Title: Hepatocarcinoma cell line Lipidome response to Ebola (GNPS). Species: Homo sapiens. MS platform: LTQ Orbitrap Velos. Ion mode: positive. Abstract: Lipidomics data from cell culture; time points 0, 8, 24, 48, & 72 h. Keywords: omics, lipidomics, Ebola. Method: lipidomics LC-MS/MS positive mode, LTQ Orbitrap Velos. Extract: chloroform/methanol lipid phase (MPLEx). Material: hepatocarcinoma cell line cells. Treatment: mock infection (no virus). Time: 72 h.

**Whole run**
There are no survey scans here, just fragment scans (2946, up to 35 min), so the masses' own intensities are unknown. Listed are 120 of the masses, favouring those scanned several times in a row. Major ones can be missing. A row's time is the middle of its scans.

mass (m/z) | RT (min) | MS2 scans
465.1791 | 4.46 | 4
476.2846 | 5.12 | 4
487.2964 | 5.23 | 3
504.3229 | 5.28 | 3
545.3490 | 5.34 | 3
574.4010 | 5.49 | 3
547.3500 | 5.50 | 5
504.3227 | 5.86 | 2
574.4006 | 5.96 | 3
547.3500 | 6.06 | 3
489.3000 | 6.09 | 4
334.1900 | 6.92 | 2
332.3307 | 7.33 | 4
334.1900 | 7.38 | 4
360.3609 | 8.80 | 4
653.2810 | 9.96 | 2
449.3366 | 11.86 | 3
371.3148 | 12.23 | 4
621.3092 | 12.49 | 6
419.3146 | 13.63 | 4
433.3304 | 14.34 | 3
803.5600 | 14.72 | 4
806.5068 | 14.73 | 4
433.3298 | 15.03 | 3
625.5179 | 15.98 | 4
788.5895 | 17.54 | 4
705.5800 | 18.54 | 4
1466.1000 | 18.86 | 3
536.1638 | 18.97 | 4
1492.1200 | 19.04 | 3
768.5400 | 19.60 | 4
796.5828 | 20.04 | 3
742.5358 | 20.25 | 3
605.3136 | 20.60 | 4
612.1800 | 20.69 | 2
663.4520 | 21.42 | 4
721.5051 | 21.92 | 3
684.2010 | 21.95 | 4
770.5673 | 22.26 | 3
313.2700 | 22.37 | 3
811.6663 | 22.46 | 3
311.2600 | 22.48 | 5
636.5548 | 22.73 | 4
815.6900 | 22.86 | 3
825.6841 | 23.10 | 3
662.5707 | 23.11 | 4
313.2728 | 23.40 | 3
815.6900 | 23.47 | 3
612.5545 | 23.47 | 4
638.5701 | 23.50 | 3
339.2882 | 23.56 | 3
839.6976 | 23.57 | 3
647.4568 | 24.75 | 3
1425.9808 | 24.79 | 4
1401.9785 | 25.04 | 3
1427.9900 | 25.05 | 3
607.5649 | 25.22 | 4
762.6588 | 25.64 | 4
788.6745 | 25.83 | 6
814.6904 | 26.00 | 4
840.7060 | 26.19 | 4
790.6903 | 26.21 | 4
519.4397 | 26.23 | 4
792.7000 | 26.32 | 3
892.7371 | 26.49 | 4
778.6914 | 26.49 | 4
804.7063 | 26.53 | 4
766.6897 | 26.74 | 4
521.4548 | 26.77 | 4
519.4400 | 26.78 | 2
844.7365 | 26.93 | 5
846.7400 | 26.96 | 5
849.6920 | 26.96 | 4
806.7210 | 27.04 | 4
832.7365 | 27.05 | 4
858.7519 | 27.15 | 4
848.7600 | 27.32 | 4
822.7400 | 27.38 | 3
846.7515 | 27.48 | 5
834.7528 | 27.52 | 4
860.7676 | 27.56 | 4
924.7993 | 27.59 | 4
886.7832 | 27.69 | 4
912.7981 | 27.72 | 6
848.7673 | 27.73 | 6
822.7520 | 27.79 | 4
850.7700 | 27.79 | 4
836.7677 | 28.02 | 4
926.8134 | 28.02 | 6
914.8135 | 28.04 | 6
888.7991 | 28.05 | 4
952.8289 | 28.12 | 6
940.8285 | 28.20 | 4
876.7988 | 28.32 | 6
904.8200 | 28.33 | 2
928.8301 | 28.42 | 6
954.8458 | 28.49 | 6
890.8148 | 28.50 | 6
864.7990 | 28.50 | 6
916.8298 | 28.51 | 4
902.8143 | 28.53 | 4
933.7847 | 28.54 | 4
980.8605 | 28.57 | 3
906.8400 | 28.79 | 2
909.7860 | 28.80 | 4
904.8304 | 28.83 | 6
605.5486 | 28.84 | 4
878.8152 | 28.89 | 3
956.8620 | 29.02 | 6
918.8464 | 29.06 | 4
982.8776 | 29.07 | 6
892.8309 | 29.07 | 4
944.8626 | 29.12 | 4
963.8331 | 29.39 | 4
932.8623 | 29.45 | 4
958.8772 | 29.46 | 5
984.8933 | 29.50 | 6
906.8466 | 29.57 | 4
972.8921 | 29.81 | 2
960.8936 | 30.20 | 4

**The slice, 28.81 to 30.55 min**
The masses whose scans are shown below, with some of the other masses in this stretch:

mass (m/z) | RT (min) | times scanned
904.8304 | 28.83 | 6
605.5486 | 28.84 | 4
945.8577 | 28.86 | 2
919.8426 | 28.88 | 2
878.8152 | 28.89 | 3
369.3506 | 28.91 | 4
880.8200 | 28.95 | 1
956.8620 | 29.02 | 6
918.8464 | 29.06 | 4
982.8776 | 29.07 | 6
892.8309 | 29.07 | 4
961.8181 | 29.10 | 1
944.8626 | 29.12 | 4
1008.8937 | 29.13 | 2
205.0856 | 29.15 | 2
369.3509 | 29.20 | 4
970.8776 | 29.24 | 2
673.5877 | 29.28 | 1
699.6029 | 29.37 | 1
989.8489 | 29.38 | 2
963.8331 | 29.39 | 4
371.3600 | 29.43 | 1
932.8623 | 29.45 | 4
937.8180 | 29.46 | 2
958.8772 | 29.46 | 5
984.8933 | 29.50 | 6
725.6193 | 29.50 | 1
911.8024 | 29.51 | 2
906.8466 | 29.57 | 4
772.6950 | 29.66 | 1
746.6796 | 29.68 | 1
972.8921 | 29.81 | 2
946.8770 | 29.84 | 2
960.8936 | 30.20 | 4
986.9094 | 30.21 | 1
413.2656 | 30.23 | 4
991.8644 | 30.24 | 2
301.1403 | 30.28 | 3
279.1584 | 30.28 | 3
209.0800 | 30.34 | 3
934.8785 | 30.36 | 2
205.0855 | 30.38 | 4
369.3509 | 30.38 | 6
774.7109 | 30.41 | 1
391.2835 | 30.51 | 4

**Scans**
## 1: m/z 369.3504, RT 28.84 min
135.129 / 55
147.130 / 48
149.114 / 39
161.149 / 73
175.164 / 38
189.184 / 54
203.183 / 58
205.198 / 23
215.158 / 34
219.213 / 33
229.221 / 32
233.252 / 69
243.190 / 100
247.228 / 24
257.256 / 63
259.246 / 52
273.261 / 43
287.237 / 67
Ion formula probably C27H45+. A better scan would help confirm this. Much of the strong signal is not assigned to this ion.

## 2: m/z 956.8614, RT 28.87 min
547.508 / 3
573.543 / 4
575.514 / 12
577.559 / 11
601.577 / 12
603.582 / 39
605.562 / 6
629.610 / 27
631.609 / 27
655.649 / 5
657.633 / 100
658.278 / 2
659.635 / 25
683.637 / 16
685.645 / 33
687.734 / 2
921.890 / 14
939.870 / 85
Ion formula probably C61H114NO6+.

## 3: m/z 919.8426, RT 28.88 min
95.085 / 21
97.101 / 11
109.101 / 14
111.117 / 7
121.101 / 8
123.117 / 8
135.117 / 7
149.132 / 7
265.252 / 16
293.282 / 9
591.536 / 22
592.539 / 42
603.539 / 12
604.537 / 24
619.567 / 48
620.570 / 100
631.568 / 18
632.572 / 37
Ion formula probably C57H111N2O6+. Another ion of the same compound would help confirm this. Estimated probability 0.58.
Peak formulas, by exact mass:
- 95.085 C7H11+
- 97.101 C7H13+
- 109.101 C8H13+
- 111.117 C8H15+
- 121.101 C9H13+
- 123.117 C9H15+
- 135.117 C10H15+
- 149.132 C11H17+
- 265.252 C18H33O+
- 591.536 C38H71O4+
- 619.567 C40H75O4+
- 631.568 C41H75O4+

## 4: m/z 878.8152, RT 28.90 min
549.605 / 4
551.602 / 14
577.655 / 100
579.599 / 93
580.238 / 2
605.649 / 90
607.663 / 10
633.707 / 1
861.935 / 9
Ion formula C55H108NO6+; adduct and structure open. A better scan would help confirm this.

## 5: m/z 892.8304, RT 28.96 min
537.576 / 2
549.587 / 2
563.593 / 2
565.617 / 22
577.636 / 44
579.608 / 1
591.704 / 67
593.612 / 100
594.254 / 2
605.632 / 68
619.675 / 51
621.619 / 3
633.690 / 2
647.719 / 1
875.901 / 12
Ion formula probably C56H110NO6+.

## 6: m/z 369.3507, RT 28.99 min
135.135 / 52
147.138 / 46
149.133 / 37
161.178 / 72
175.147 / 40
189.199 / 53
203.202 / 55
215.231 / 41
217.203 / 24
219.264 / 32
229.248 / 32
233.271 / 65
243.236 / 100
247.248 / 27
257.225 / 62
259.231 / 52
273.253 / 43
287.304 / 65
Ion formula probably C27H45+. A better scan would help confirm this. Much of the strong signal is not assigned to this ion.

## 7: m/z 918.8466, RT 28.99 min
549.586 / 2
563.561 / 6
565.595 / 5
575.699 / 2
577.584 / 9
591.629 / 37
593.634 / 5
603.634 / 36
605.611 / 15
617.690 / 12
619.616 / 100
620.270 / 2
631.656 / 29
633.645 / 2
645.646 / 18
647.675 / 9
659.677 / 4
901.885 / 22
Ion formula probably C58H112NO6+.

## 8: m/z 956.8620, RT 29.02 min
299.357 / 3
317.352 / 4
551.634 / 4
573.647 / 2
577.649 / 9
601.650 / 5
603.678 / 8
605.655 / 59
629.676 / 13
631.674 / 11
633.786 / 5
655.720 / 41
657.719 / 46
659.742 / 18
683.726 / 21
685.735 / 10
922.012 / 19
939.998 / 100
Ion formula probably C61H114NO6+.

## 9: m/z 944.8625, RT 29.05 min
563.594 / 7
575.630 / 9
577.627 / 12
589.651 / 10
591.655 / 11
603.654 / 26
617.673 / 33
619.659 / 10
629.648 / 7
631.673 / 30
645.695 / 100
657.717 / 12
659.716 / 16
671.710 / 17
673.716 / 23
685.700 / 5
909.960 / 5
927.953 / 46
Ion formula probably C60H114NO6+.

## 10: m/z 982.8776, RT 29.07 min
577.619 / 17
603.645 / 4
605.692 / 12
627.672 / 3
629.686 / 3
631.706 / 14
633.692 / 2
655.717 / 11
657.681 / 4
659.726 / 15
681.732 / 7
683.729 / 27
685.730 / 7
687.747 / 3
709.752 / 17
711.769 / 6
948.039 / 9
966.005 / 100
Ion formula probably C63H116NO6+. A better scan would help confirm this.

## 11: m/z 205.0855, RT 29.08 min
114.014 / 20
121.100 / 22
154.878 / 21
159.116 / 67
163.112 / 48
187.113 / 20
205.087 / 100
Ion formula probably C12H13O3+. A better scan would help confirm this.

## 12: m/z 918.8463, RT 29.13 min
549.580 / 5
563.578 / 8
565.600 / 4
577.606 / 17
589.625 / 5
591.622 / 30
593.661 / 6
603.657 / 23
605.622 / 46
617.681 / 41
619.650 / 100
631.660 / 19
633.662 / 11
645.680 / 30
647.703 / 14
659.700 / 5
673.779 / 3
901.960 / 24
Ion formula probably C58H112NO6+.

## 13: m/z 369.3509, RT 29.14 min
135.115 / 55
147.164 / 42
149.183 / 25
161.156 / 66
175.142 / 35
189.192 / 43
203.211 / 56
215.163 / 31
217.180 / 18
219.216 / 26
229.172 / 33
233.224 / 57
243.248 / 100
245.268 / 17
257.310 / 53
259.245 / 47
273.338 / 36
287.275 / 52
Ion formula C27H45+; adduct and structure open. A better scan would help confirm this. Much of the strong signal is not assigned to this ion.

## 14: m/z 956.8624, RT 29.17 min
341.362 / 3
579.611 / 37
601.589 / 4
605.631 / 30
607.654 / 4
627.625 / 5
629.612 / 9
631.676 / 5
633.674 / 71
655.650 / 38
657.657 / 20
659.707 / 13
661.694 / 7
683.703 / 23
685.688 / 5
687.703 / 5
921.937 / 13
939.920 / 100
Ion formula probably C61H114NO6+.

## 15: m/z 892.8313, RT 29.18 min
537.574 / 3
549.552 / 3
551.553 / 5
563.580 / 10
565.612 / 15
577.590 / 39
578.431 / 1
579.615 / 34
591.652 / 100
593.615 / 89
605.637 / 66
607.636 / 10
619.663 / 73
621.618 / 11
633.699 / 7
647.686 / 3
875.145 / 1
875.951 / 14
Ion formula probably C56H110NO6+.

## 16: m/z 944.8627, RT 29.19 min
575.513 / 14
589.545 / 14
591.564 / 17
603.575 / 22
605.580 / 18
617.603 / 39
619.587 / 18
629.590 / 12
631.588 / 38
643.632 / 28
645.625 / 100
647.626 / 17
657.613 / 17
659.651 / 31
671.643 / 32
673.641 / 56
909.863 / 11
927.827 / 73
Ion formula probably C60H114NO6+.

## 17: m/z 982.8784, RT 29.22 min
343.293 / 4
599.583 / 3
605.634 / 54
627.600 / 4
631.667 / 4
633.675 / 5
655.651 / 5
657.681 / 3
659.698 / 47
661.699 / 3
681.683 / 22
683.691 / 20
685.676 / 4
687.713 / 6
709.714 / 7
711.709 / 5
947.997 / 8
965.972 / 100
Ion formula probably C63H116NO6+.

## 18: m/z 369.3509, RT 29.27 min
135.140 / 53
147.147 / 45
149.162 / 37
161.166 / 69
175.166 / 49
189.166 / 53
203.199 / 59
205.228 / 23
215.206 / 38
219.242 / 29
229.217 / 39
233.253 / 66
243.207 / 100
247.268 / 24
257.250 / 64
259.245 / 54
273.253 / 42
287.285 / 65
Ion formula probably C27H45+. A better scan would help confirm this. Much of the strong signal is not assigned to this ion.

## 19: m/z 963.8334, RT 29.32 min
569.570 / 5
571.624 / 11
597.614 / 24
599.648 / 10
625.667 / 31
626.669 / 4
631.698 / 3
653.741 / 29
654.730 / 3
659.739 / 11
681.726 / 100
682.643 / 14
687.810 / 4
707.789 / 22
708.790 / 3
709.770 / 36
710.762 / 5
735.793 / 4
Ion formula probably C61H112NaO6+. A better scan would help confirm this.

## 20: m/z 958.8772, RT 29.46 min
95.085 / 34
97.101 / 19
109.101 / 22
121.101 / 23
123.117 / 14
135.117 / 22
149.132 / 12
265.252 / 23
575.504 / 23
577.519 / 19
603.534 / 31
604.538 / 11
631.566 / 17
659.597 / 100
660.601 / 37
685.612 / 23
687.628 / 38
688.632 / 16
triacylglycerol; TG 58:3; C61H112O6; [M+NH4]+.
Peak formulas, by exact mass:
- 95.085 C7H11+
- 97.101 C7H13+
- 109.101 C8H13+
- 121.101 C9H13+
- 123.117 C9H15+
- 135.117 C10H15+
- 149.132 C11H17+
- 265.252 C18H33O+
- 575.504 C37H67O4+
- 577.519 C37H69O4+
- 603.534 C39H71O4+
- 631.566 C41H75O4+
- 659.597 C43H79O4+
- 685.612 C45H81O4+
- 687.628 C45H83O4+

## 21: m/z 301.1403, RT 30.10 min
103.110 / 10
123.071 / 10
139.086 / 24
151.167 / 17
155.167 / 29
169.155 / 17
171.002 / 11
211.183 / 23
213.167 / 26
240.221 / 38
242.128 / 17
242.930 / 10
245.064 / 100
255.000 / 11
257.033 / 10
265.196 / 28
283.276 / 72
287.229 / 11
Ion formula C16H22NaO4+; adduct and structure open. Another ion of the same compound would help confirm this. Much of the strong signal is not assigned to this ion.

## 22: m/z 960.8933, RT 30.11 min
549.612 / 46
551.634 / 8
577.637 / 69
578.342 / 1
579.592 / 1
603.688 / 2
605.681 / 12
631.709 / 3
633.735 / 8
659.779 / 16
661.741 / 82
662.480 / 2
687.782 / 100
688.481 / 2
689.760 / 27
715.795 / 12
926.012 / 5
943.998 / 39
Ion formula C61H118NO6+; adduct and structure open. A better scan would help confirm this.

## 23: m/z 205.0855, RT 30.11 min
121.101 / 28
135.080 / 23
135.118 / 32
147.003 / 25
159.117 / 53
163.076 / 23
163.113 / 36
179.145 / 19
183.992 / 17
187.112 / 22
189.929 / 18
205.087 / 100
Ion formula probably C12H13O3+. A better scan would help confirm this.

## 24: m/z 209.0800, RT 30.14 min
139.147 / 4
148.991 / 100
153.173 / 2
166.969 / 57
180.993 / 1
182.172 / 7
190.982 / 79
Reads as calcium adduct ion (CaC5H17N2O4+). A better scan would help confirm this. Estimated probability 0.73.

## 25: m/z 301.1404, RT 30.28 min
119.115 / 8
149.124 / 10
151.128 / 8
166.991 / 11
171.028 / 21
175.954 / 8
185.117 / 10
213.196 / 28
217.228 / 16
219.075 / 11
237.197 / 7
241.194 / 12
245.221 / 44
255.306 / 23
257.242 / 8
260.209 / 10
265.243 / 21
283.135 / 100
Ion formula C16H22NaO4+; adduct and structure open. Another ion of the same compound would help confirm this. Much of the strong signal is not assigned to this ion.

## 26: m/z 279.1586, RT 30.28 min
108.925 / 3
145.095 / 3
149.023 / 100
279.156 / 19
Likely formula C16H22O4 ([M+H]+, ion C16H23O4+). Estimated probability 0.77.
Chance of each structure for C16H22O4 [M+H]+:
- Dibutyl phthalate, CCCCOC(=O)c1ccccc1C(=O)OCCCC (0.27)
- Octyl hydrogen phthalate, CCCCCCCCOC(=O)c1ccccc1C(=O)O (0.07)
- Diisobutyl phthalate, CC(C)COC(=O)c1ccccc1C(=O)OCC(C)C (0.07)
- something else (0.59)
Peak formulas, by exact mass:
- 149.023 C8H5O3+

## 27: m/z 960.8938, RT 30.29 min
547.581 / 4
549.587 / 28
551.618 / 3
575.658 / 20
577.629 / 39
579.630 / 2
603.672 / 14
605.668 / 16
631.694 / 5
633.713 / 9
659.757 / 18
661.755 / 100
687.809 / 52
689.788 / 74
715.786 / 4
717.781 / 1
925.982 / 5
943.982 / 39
Ion formula probably C61H118NO6+.

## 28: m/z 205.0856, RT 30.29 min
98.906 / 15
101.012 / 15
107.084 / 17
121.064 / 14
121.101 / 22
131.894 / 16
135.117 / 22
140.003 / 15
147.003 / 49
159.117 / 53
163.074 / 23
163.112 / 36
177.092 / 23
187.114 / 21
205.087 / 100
Ion formula probably C12H13O3+. A better scan would help confirm this.

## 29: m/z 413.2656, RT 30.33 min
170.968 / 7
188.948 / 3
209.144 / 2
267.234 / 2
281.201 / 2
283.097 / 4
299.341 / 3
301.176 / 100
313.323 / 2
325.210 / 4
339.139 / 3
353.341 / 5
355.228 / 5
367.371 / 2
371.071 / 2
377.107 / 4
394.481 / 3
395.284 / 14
Ion formula probably C24H38NaO4+. A better scan would help confirm this.

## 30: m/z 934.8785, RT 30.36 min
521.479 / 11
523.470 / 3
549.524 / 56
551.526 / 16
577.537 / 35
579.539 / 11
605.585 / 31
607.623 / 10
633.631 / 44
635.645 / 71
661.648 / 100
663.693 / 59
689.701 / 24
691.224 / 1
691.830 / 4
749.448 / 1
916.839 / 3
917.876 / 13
Ion formula probably C59H116NO6+.

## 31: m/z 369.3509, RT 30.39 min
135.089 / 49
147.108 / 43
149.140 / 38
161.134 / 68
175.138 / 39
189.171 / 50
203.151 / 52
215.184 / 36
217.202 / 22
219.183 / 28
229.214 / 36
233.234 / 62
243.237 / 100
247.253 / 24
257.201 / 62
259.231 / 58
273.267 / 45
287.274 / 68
Ion formula C27H45+; adduct and structure open. A better scan would help confirm this. Much of the strong signal is not assigned to this ion.

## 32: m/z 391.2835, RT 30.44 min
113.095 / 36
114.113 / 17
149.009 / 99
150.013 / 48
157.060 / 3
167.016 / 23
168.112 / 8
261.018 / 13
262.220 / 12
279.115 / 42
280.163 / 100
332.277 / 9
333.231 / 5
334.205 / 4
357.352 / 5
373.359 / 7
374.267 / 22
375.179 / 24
Ion formula probably C24H39O4+. Much of the strong signal is not assigned to this ion.

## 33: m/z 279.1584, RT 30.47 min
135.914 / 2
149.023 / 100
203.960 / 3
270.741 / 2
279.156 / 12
Likely formula C16H22O4 ([M+H]+, ion C16H23O4+). Estimated probability 0.77.
Chance of each structure for C16H22O4 [M+H]+:
- Dibutyl phthalate, CCCCOC(=O)c1ccccc1C(=O)OCCCC (0.28)
- Diisobutyl phthalate, CC(C)COC(=O)c1ccccc1C(=O)OCC(C)C (0.07)
- Octyl hydrogen phthalate, CCCCCCCCOC(=O)c1ccccc1C(=O)O (0.07)
- something else (0.58)
Peak formulas, by exact mass:
- 149.023 C8H5O3+
- 279.156 C16H23O4+ (precursor)

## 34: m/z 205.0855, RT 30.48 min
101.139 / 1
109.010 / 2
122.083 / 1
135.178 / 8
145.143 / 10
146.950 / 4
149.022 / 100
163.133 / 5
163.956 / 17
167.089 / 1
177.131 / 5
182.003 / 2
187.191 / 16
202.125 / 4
Ion formula C12H13O3+; adduct and structure open. A better scan would help confirm this.

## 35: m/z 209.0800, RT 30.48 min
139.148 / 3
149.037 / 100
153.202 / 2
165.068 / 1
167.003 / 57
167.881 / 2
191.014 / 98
Ion formula C11H13O4+; adduct and structure open. A better scan would help confirm this. Much of the strong signal is not assigned to this ion.

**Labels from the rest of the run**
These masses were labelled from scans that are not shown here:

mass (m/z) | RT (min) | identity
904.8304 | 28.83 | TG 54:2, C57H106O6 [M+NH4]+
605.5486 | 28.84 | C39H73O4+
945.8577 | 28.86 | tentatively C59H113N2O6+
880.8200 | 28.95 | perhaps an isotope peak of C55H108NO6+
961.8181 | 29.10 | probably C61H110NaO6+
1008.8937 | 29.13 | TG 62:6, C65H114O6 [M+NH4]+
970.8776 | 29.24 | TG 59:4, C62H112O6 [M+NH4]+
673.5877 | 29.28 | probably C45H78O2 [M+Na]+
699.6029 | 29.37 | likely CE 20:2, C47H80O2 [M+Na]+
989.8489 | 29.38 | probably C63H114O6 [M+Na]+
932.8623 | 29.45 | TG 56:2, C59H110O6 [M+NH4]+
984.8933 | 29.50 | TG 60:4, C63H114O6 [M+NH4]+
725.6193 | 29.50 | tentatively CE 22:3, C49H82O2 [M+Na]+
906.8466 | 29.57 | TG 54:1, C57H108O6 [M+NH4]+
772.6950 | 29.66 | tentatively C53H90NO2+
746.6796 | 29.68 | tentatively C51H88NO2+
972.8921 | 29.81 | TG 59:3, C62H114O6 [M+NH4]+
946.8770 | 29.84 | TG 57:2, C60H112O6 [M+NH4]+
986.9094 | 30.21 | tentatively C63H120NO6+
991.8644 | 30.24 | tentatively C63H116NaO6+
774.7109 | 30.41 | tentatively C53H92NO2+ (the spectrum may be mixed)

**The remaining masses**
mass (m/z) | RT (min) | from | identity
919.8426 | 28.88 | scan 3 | tentatively C57H111N2O6+
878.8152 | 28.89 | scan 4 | probably C55H108NO6+
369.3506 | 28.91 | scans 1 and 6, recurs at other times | tentatively C27H45+ (the spectrum may be mixed) (perhaps background, or a peak's tail)
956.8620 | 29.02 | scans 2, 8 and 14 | tentatively C61H114NO6+
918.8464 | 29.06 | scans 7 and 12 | tentatively C58H112NO6+
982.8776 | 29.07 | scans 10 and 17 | tentatively C63H116NO6+
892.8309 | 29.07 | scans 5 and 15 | tentatively C56H110NO6+
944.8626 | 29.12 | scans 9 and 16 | tentatively C60H114NO6+
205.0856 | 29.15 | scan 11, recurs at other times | tentatively C12H13O3+ (perhaps background, or a peak's tail)
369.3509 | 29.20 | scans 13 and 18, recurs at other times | probably C27H45+ (the spectrum may be mixed) (perhaps background, or a peak's tail)
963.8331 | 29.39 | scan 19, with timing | probably [M+Na]+ of the molecule that gives 958.8772 (TG 58:3)
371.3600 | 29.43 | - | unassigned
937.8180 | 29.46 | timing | probably [M+Na]+ of the molecule that gives 932.8623 (TG 56:2)
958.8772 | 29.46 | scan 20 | TG 58:3, C61H112O6 [M+NH4]+
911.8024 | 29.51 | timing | probably [M+Na]+ of the molecule that gives 906.8466 (TG 54:1)
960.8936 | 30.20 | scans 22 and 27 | probably C61H118NO6+
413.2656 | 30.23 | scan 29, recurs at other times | tentatively C24H38NaO4+ (perhaps background, or a peak's tail)
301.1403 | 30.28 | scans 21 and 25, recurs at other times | probably C16H22NaO4+ (the spectrum may be mixed) (perhaps background, or a peak's tail)
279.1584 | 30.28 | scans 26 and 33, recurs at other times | probably C16H22O4 [M+H]+ (perhaps background, or a peak's tail)
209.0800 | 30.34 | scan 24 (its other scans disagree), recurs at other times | probably a calcium adduct ion (perhaps background, or a peak's tail)
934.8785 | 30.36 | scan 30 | tentatively C59H116NO6+
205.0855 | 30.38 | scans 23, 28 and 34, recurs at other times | tentatively C12H13O3+ (perhaps background, or a peak's tail)
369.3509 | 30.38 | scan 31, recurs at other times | probably C27H45+ (the spectrum may be mixed) (perhaps background, or a peak's tail)
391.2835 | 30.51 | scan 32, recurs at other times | tentatively C24H39O4+ (the spectrum may be mixed) (perhaps background, or a peak's tail)

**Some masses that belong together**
- At 29.45 min, 2 masses probably come from one molecule, TG 56:2 (C59H110O6): 932.8623 [M+NH4]+ and 937.8180 [M+Na]+.
- At 29.46 min, 2 masses probably come from one molecule, TG 58:3 (C61H112O6): 958.8772 [M+NH4]+ and 963.8331 [M+Na]+.
- At 29.57 min, 2 masses probably come from one molecule, TG 54:1 (C57H108O6): 906.8466 [M+NH4]+ and 911.8024 [M+Na]+.